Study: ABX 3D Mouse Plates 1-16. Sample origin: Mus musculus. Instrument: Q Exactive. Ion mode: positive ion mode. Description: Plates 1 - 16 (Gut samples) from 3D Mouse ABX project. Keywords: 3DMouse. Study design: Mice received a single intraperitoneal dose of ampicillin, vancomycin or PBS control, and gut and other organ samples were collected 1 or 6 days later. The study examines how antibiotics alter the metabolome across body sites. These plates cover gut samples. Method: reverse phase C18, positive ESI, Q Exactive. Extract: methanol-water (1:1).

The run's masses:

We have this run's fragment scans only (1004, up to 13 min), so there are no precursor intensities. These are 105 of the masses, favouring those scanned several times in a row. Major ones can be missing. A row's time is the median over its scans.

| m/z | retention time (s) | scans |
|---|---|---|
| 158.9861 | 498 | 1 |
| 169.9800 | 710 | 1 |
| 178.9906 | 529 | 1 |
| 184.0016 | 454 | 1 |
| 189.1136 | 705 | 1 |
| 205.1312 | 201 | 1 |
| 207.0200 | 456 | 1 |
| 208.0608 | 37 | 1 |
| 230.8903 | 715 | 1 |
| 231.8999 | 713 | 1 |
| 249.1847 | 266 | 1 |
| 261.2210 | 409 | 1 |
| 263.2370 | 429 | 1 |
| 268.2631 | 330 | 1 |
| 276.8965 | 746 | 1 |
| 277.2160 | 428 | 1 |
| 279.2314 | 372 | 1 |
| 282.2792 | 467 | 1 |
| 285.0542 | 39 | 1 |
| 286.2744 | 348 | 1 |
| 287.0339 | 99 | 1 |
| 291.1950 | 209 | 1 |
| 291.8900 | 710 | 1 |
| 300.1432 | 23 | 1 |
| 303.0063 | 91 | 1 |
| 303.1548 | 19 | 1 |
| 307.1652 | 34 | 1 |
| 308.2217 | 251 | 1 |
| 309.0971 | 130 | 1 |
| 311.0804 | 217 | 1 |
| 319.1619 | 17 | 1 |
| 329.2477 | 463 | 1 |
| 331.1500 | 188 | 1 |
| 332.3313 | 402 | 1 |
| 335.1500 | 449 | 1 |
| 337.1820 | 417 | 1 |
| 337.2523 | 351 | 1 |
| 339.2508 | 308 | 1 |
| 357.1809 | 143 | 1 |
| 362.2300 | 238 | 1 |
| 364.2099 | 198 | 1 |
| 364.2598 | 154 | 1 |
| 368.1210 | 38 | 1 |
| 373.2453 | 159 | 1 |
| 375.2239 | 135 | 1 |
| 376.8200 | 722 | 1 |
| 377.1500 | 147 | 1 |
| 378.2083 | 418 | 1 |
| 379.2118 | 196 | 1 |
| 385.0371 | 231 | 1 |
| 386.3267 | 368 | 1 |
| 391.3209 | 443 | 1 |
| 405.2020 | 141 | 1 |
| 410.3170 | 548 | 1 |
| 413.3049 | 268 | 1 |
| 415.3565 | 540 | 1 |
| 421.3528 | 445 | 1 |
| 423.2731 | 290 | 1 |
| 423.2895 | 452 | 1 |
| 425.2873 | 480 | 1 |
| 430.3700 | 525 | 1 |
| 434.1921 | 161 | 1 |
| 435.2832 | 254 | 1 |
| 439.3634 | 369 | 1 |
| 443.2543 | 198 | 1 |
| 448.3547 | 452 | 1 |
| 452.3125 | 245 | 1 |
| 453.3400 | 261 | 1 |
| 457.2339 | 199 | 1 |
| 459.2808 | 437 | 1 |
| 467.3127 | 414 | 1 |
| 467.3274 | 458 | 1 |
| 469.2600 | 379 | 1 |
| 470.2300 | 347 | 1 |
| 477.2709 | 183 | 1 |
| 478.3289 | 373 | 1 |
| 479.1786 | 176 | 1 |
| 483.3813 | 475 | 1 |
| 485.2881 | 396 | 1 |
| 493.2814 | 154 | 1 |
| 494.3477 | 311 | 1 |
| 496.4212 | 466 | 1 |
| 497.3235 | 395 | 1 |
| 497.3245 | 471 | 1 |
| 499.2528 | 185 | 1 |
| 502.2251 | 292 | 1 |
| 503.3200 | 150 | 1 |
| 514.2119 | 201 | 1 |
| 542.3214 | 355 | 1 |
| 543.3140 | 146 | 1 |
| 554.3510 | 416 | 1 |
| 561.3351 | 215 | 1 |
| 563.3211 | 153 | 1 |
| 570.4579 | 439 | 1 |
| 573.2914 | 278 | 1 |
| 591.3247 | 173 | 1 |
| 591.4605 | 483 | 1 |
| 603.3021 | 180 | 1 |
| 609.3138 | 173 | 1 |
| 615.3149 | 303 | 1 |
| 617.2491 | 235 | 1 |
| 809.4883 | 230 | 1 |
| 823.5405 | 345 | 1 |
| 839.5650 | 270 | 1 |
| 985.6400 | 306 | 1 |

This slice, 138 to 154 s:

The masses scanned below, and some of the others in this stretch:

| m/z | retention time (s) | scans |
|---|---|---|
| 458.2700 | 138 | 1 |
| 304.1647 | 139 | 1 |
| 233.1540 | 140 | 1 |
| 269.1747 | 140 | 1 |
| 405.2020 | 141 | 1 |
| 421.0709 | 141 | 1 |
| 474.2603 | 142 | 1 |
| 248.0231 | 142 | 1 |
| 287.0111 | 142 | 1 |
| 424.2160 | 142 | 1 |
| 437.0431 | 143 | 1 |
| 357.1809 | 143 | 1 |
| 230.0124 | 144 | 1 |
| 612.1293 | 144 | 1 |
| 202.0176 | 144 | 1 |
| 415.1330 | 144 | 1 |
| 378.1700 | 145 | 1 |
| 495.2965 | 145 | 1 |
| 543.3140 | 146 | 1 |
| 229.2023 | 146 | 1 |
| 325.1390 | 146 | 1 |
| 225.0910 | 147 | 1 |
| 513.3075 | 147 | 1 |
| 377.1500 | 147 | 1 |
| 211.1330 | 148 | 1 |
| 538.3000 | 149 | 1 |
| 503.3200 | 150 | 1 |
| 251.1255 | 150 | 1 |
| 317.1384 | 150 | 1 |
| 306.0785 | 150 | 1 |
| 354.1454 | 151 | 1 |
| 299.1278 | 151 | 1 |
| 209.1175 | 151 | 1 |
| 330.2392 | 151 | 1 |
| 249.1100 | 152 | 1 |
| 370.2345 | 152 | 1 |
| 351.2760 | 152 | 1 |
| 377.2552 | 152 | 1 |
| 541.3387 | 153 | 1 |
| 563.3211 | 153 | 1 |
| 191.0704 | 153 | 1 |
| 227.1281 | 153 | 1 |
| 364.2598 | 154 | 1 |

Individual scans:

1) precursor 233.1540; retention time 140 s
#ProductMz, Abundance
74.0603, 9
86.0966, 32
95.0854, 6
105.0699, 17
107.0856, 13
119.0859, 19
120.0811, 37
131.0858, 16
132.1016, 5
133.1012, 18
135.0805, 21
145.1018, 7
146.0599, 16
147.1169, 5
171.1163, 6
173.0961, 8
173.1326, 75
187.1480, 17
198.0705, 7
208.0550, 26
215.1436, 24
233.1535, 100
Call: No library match. Formula: undetermined. Losses from the precursor: H2O to 215.1436, CH2O2 to 187.1480, C2H4O2 to 173.1326. Fragments with one fitting formula: 173.1326 C13H17+, 171.1163 C13H15+, 147.1169 C11H15+, 145.1018 C11H13+, 135.0805 C9H11O+, 133.1012 C10H13+, 131.0858 C10H11+, 119.0859 C9H11+, 107.0856 C8H11+, 105.0699 C8H9+, 95.0854 C7H11+, 86.0966 C5H12N+.

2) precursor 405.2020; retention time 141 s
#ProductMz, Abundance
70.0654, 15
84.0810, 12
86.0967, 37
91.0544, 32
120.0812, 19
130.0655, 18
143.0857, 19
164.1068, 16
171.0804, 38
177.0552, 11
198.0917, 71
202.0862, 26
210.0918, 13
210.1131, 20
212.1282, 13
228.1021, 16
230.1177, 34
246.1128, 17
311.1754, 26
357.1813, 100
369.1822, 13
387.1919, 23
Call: Ion formula C21H29N2O6+; adduct and structure open. Class: Carboxylic acids and derivatives.
Peaks:
- 70.0654 C4H8N+
- 84.0810 C5H10N+
- 86.0967 C5H12N+
- 91.0544 C7H7+
- 120.0812 C8H10N+
- 130.0655 C9H8N+
- 143.0857 C11H11+
- 164.1068 C10H14NO+
- 171.0804 C12H11O+
- 177.0552 C10H9O3+
- 198.0917 C13H12NO+
- 202.0862 C12H12NO2+
- 210.0918 C14H12NO+
- 210.1131 C11H16NO3+
- 212.1282 C11H18NO3+
- 228.1021 C14H14NO2+
- 230.1177 C14H16NO2+
- 246.1128 C14H16NO3+
- 311.1754 C19H23N2O2+ (loss of C2H6O4)
- 357.1813 C20H25N2O4+ (loss of CH4O2)
- 369.1822 C21H25N2O4+ (loss of 2 H2O)
- 387.1919 C21H27N2O5+ (loss of H2O)

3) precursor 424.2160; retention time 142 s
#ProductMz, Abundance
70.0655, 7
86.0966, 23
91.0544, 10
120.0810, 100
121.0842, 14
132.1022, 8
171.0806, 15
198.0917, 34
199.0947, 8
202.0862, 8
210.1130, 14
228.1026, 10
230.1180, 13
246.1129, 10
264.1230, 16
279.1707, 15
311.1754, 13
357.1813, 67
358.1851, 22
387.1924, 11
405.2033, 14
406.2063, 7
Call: Best ion formula, uncertain: C17H31N5NaO6+. This scan alone may not settle the call.
Peaks:
- 70.0655 C4H8N+
- 86.0966 C5H12N+
- 91.0544 C7H7+
- 120.0810 C8H10N+
- 132.1022 C6H14NO2+
- 171.0806 C12H11O+
- 198.0917 C13H12NO+
- 202.0862 C12H12NO2+
- 210.1130 C11H16NO3+
- 228.1026 C14H14NO2+
- 230.1180 C14H16NO2+
- 246.1129 C14H16NO3+
- 264.1230 C14H18NO4+
- 279.1707 C15H23N2O3+
- 406.2063 C17H29N5NaO5+ (loss of H2O)

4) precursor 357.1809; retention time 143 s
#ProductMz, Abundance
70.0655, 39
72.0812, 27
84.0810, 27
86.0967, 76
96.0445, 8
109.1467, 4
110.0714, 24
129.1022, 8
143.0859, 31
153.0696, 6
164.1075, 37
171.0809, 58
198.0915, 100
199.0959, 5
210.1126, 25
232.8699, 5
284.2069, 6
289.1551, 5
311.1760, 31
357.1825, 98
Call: Best ion formula, uncertain: C20H25N2O4+.
Peaks:
- 70.0655 C4H8N+
- 72.0812 C4H10N+
- 84.0810 C5H10N+
- 86.0967 C5H12N+
- 96.0445 C5H6NO+
- 129.1022 C6H13N2O+
- 143.0859 C11H11+
- 153.0696 C12H9+
- 164.1075 C10H14NO+
- 171.0809 C12H11O+
- 198.0915 C13H12NO+
- 210.1126 C11H16NO3+
- 289.1551 C16H21N2O3+ (loss of C4H4O)
- 311.1760 C19H23N2O2+ (loss of CH2O2)
- 357.1825 C20H25N2O4+ precursor

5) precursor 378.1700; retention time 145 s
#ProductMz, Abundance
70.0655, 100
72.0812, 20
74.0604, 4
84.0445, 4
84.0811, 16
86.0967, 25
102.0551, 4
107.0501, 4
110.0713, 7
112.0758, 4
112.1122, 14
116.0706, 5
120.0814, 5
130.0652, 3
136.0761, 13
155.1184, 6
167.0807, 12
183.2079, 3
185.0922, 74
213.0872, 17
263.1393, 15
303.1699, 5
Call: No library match. Formula: undetermined. Fragments with one fitting formula: 155.1184 C8H15N2O+, 136.0761 C8H10NO+, 120.0814 C8H10N+, 116.0706 C5H10NO2+, 112.1122 C7H14N+, 110.0713 C5H8N3+, 86.0967 C5H12N+, 84.0811 C5H10N+, 72.0812 C4H10N+, 70.0655 C4H8N+.

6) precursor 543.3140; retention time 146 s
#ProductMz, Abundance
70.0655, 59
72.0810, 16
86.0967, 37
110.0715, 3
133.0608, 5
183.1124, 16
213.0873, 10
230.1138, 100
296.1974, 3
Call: C24H43N6O8+; most likely C24H42N6O8 as [M+H]+. No structure assigned.
Peaks:
- 70.0655 C4H8N+
- 72.0810 C4H10N+
- 86.0967 C5H12N+
- 133.0608 C4H9N2O3+
- 183.1124 C9H15N2O2+
- 213.0873 C9H13N2O4+
- 230.1138 C9H16N3O4+

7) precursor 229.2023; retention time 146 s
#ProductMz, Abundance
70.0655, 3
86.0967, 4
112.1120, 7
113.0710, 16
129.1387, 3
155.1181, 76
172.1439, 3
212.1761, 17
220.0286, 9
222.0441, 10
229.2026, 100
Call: C11H25N4O+; most likely C11H24N4O as [M+H]+. No structure assigned.
Chance of each structure for C11H24N4O [M+H]+:
- NCCCNCCCCN1CCCNC1=O (in silico) 15%
- N-(3-aminopropyl)-N'-(3-isocyanatopropyl)butane-1,4-diamine, NCCCNCCCCNCCCN=C=O 3%
- something else 82%
Peaks:
- 86.0967 C5H12N+
- 112.1120 C7H14N+
- 113.0710 C5H9N2O+
- 155.1181 C8H15N2O+ (loss of C3H10N2)
- 172.1439 C8H18N3O+ (loss of C3H7N)
- 212.1761 C11H22N3O+ (loss of NH3)
- 229.2026 C11H25N4O+ precursor

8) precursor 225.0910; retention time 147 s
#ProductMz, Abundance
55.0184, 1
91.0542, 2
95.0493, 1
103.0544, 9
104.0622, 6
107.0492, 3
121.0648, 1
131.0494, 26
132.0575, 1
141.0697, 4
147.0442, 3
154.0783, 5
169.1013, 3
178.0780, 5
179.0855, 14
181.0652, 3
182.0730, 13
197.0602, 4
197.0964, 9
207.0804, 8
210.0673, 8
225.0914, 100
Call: Ion formula C15H13O2+; adduct and structure open.
Peaks:
- 55.0184 C3H3O+
- 91.0542 C7H7+
- 95.0493 C6H7O+
- 103.0544 C8H7+
- 104.0622 C8H8+•
- 107.0492 C7H7O+
- 121.0648 C8H9O+
- 131.0494 C9H7O+ (loss of C6H6O)
- 141.0697 C11H9+ (loss of C4H4O2)
- 147.0442 C9H7O2+ (loss of C6H6)
- 154.0783 C12H10+•
- 169.1013 C13H13+ (loss of C2O2)
- 178.0780 C14H10+•
- 179.0855 C14H11+ (loss of CH2O2)
- 181.0652 C13H9O+ (loss of C2H4O)
- 182.0730 C13H10O+•
- 197.0602 C13H9O2+ (loss of C2H4)
- 197.0964 C14H13O+ (loss of CO)
- 207.0804 C15H11O+ (loss of H2O)
- 210.0673 C14H10O2+•
- 225.0914 C15H13O2+ precursor

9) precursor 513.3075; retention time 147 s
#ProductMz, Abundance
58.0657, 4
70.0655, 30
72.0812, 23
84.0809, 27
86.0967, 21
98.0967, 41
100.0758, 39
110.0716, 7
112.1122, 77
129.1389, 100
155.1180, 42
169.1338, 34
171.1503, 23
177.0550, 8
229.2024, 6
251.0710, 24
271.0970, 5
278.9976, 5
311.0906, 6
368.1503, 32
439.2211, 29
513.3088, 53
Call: Best ion formula, uncertain: C28H41N4O5+. This ion alone may not settle the call.
Peaks:
- 58.0657 C3H8N+
- 70.0655 C4H8N+
- 72.0812 C4H10N+
- 84.0809 C5H10N+
- 86.0967 C5H12N+
- 98.0967 C6H12N+
- 100.0758 C5H10NO+
- 110.0716 C5H8N3+
- 112.1122 C7H14N+
- 129.1389 C7H17N2+
- 155.1180 C8H15N2O+
- 169.1338 C9H17N2O+
- 171.1503 C9H19N2O+
- 177.0550 C10H9O3+
- 229.2024 C11H25N4O+
- 251.0710 C16H11O3+
- 368.1503 C21H22NO5+
- 513.3088 C28H41N4O5+ precursor

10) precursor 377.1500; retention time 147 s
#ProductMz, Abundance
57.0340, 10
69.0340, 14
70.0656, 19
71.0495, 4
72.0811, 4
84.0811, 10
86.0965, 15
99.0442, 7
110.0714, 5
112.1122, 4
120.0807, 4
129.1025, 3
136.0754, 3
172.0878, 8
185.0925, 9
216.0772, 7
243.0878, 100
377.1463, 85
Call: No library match. Formula: undetermined. Fragments with one fitting formula: 99.0442 C5H7O2+, 86.0965 C5H12N+, 84.0811 C5H10N+, 70.0656 C4H8N+, 69.0340 C4H5O+, 57.0340 C3H5O+.

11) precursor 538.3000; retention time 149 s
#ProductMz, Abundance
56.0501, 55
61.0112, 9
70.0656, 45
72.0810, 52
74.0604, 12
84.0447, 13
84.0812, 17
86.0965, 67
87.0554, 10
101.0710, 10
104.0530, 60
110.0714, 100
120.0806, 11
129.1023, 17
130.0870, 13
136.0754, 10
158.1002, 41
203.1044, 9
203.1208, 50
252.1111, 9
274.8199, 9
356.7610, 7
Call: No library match. Formula: undetermined. Fragments with one fitting formula: 130.0870 C6H12NO2+, 129.1023 C6H13N2O+, 120.0806 C8H10N+, 110.0714 C5H8N3+, 101.0710 C4H9N2O+, 87.0554 C3H7N2O+, 86.0965 C5H12N+, 84.0812 C5H10N+, 84.0447 C4H6NO+, 74.0604 C3H8NO+, 72.0810 C4H10N+, 70.0656 C4H8N+, 56.0501 C3H6N+.

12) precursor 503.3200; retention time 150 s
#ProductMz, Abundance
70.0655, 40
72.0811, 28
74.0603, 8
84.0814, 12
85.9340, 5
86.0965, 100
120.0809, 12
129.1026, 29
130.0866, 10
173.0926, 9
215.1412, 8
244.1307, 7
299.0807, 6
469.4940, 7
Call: C22H43N6O7+; most likely C22H42N6O7 as [M+H]+. No structure assigned. Class: Carboxylic acids and derivatives.
Peaks:
- 70.0655 C4H8N+
- 72.0811 C4H10N+
- 74.0603 C3H8NO+
- 84.0814 C5H10N+
- 86.0965 C5H12N+
- 120.0809 C8H10N+
- 129.1026 C6H13N2O+
- 130.0866 C6H12NO2+
- 173.0926 C7H13N2O3+

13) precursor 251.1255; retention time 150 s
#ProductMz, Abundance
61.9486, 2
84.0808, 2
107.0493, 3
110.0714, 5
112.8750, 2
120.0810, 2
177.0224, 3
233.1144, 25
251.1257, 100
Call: Best ion formula, uncertain: C12H20NaO4+. May be an in-source fragment.
Peaks:
- 107.0493 C7H7O+
- 233.1144 C12H18NaO3+ (loss of H2O)
- 251.1257 C12H20NaO4+ precursor

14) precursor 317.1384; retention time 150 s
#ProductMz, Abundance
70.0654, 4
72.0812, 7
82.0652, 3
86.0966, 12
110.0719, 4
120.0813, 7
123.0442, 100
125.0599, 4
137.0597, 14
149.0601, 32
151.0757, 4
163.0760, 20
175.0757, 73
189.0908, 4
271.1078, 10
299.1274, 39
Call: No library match. Formula: undetermined. Losses from the precursor: H2O to 299.1274. Fragments with one fitting formula: 123.0442 C7H7O2+, 120.0813 C8H10N+, 86.0966 C5H12N+, 72.0812 C4H10N+.

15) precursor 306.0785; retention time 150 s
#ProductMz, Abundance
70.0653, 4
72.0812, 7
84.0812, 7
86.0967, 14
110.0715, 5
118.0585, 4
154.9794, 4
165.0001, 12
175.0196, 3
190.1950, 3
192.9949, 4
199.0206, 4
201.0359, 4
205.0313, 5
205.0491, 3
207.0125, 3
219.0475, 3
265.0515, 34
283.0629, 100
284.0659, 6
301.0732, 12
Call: Likely iron adduct ion: FeC14H20NO3+.

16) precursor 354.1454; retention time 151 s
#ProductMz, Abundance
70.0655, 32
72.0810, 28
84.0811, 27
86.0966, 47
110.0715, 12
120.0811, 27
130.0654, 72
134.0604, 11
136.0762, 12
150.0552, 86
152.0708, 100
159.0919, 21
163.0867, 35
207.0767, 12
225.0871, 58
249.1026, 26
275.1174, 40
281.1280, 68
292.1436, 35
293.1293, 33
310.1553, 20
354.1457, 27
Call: C19H20N3O4+; most likely C19H19N3O4 as [M+H]+. No structure assigned.
Chance of each structure for C19H19N3O4 [M+H]+:
- Cc1ncc(CO)c(C2NC(C(=O)O)Cc3c2[nH]c2ccccc32)c1O 46%
- Cc1ncc(CO)c(C=NC(Cc2c[nH]c3ccccc23)C(=O)O)c1O 9%
- O=C(O)C1=CC(=CC=NC(Cc2c[nH]c3ccccc23)C(=O)O)CCN1 3%
- something else 42%
Peaks:
- 70.0655 C4H8N+
- 72.0810 C4H10N+
- 84.0811 C5H10N+
- 86.0966 C5H12N+
- 110.0715 C5H8N3+
- 120.0811 C8H10N+
- 130.0654 C9H8N+
- 134.0604 C8H8NO+
- 136.0762 C8H10NO+
- 150.0552 C8H8NO2+
- 152.0708 C8H10NO2+
- 159.0919 C10H11N2+
- 163.0867 C9H11N2O+
- 207.0767 C10H11N2O3+
- 225.0871 C10H13N2O4+
- 249.1026 C16H13N2O+
- 275.1174 C18H15N2O+ (loss of CH5NO3)
- 281.1280 C17H17N2O2+ (loss of C2H3NO2)
- 292.1436 C18H18N3O+ (loss of CH2O3)
- 293.1293 C18H17N2O2+ (loss of CH3NO2)
- 310.1553 C18H20N3O2+ (loss of CO2)
- 354.1457 C19H20N3O4+ precursor

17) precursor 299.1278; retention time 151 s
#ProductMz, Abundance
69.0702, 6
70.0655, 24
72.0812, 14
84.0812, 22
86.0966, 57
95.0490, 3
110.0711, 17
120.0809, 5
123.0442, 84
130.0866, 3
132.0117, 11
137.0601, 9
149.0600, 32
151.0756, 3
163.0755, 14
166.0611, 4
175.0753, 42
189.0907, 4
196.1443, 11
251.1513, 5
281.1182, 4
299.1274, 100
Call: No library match. Formula: undetermined. Fragments with one fitting formula: 123.0442 C7H7O2+, 120.0809 C8H10N+, 110.0711 C5H8N3+, 86.0966 C5H12N+, 84.0812 C5H10N+, 72.0812 C4H10N+, 70.0655 C4H8N+, 69.0702 C5H9+.

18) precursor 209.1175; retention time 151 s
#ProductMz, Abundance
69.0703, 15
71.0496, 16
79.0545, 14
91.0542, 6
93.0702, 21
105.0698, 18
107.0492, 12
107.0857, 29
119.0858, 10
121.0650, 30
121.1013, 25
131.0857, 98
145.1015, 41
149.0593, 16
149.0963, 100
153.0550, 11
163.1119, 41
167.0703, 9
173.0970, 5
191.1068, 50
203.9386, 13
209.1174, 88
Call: Ion formula C12H17O3+; adduct and structure open.
Peaks:
- 69.0703 C5H9+
- 71.0496 C4H7O+
- 79.0545 C6H7+
- 91.0542 C7H7+
- 93.0702 C7H9+
- 105.0698 C8H9+
- 107.0492 C7H7O+
- 107.0857 C8H11+
- 119.0858 C9H11+ (loss of C3H6O3)
- 121.0650 C8H9O+ (loss of C4H8O2)
- 121.1013 C9H13+ (loss of C3H4O3)
- 131.0857 C10H11+ (loss of C2H6O3)
- 145.1015 C11H13+ (loss of CH2O2 + H2O)
- 149.0593 C9H9O2+ (loss of C3H8O)
- 149.0963 C10H13O+ (loss of C2H4O2)
- 153.0550 C8H9O3+ (loss of C4H8)
- 163.1119 C11H15O+ (loss of CH2O2)
- 167.0703 C9H11O3+ (loss of C3H6)
- 173.0970 C12H13O+ (loss of 2 H2O)
- 191.1068 C12H15O2+ (loss of H2O)
- 209.1174 C12H17O3+ precursor

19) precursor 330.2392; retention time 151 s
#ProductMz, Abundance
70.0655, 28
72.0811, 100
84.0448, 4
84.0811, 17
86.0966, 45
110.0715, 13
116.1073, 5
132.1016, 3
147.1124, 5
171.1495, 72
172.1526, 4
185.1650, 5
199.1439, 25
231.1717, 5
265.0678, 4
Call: C16H32N3O4+; most likely C16H31N3O4 as [M+H]+. No structure assigned.
Chance of each structure for C16H31N3O4 [M+H]+:
- Val-Val-Leu, CC(C)CC(NC(=O)C(NC(=O)C(N)C(C)C)C(C)C)C(=O)O 29%
- Val-Val-Ile, CCC(C)C(NC(=O)C(NC(=O)C(N)C(C)C)C(C)C)C(=O)O 18%
- something else 53%
Peaks:
- 70.0655 C4H8N+
- 72.0811 C4H10N+
- 84.0811 C5H10N+
- 86.0966 C5H12N+
- 110.0715 C5H8N3+
- 116.1073 C6H14NO+
- 147.1124 C6H15N2O2+
- 171.1495 C9H19N2O+
- 185.1650 C10H21N2O+
- 199.1439 C10H19N2O2+
- 231.1717 C11H23N2O3+ (loss of C5H9NO)

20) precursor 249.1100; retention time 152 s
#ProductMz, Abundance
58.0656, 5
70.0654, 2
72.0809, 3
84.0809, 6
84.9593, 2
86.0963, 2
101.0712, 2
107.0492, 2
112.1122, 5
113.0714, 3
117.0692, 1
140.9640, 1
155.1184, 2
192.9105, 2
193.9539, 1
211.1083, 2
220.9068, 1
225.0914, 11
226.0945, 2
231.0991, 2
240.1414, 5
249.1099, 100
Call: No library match. Formula: undetermined. Losses from the precursor: H2O to 231.0991. Fragments with one fitting formula: 155.1184 C8H15N2O+, 113.0714 C5H9N2O+, 112.1122 C7H14N+, 107.0492 C7H7O+, 101.0712 C4H9N2O+, 86.0963 C5H12N+, 84.0809 C5H10N+, 72.0809 C4H10N+, 70.0654 C4H8N+, 58.0656 C3H8N+.

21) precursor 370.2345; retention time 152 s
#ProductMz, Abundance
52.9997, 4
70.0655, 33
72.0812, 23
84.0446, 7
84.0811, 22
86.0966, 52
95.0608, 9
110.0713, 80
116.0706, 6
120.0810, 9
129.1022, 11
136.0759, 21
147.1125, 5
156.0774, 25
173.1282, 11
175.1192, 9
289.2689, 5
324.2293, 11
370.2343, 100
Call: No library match. Candidate ion formulas, none certain: C18H32N3O5+, score 0.58. If right, neutral C18H31N3O5, [M+H]+. If C18H32N3O5+: fragment formulas: 324.2293 C17H30N3O3+, 173.1282 C8H17N2O2+, 156.0774 C6H10N3O2+, 147.1125 C6H15N2O2+, 136.0759 C8H10NO+, 129.1022 C6H13N2O+, 120.0810 C8H10N+, 116.0706 C5H10NO2+, 110.0713 C5H8N3+, 95.0608 C5H7N2+, 86.0966 C5H12N+, 84.0811 C5H10N+, 84.0446 C4H6NO+, 72.0812 C4H10N+, 70.0655 C4H8N+. Losses from the precursor: CH2O2 to 324.2293.

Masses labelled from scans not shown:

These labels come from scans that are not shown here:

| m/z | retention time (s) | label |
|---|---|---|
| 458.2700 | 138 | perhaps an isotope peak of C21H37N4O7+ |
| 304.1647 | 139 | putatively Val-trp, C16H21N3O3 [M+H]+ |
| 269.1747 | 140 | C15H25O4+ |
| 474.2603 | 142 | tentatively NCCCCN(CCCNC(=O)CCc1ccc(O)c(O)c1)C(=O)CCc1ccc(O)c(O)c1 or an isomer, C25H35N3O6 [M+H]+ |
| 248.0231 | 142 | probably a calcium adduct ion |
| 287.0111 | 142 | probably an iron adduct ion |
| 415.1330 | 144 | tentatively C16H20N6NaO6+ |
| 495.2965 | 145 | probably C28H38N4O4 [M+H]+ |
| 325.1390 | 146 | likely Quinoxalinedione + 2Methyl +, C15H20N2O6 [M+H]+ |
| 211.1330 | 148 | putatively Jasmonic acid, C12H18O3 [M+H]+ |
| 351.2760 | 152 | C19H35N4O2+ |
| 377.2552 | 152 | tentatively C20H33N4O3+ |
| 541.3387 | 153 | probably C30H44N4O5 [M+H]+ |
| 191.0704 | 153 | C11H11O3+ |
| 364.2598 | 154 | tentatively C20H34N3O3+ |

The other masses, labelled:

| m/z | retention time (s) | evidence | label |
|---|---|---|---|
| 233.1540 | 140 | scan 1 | no label |
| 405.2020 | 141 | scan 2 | C21H29N2O6+ |
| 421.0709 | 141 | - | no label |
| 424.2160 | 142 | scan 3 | tentatively C17H31N5NaO6+ |
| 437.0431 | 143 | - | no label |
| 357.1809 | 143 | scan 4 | tentatively C20H25N2O4+ |
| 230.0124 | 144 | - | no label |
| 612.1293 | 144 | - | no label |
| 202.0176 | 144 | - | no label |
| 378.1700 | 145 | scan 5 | no label |
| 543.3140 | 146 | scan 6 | probably C24H42N6O8 [M+H]+ |
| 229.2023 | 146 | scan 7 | probably C11H24N4O [M+H]+ |
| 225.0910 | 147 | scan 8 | C15H13O2+ |
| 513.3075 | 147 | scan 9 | tentatively C28H41N4O5+ |
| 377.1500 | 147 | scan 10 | no label |
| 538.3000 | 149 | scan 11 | no label |
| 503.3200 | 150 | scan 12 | probably C22H42N6O7 [M+H]+ |
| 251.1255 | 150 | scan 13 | tentatively C12H20NaO4+ |
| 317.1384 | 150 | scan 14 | no label |
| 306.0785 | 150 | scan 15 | probably an iron adduct ion |
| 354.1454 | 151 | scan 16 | probably C19H19N3O4 [M+H]+ |
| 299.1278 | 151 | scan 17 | no label |
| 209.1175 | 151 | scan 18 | C12H17O3+ |
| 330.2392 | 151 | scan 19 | probably C16H31N3O4 [M+H]+ |
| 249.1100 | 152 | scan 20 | no label |
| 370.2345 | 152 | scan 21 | no label |
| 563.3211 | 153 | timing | probably [M+Na]+ of the molecule that gives 541.3387 (C30H44N4O5) |
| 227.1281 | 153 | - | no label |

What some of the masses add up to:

- At 153 s, 2 masses probably come from one molecule, C30H44N4O5: 541.3387 [M+H]+ and 563.3211 [M+Na]+.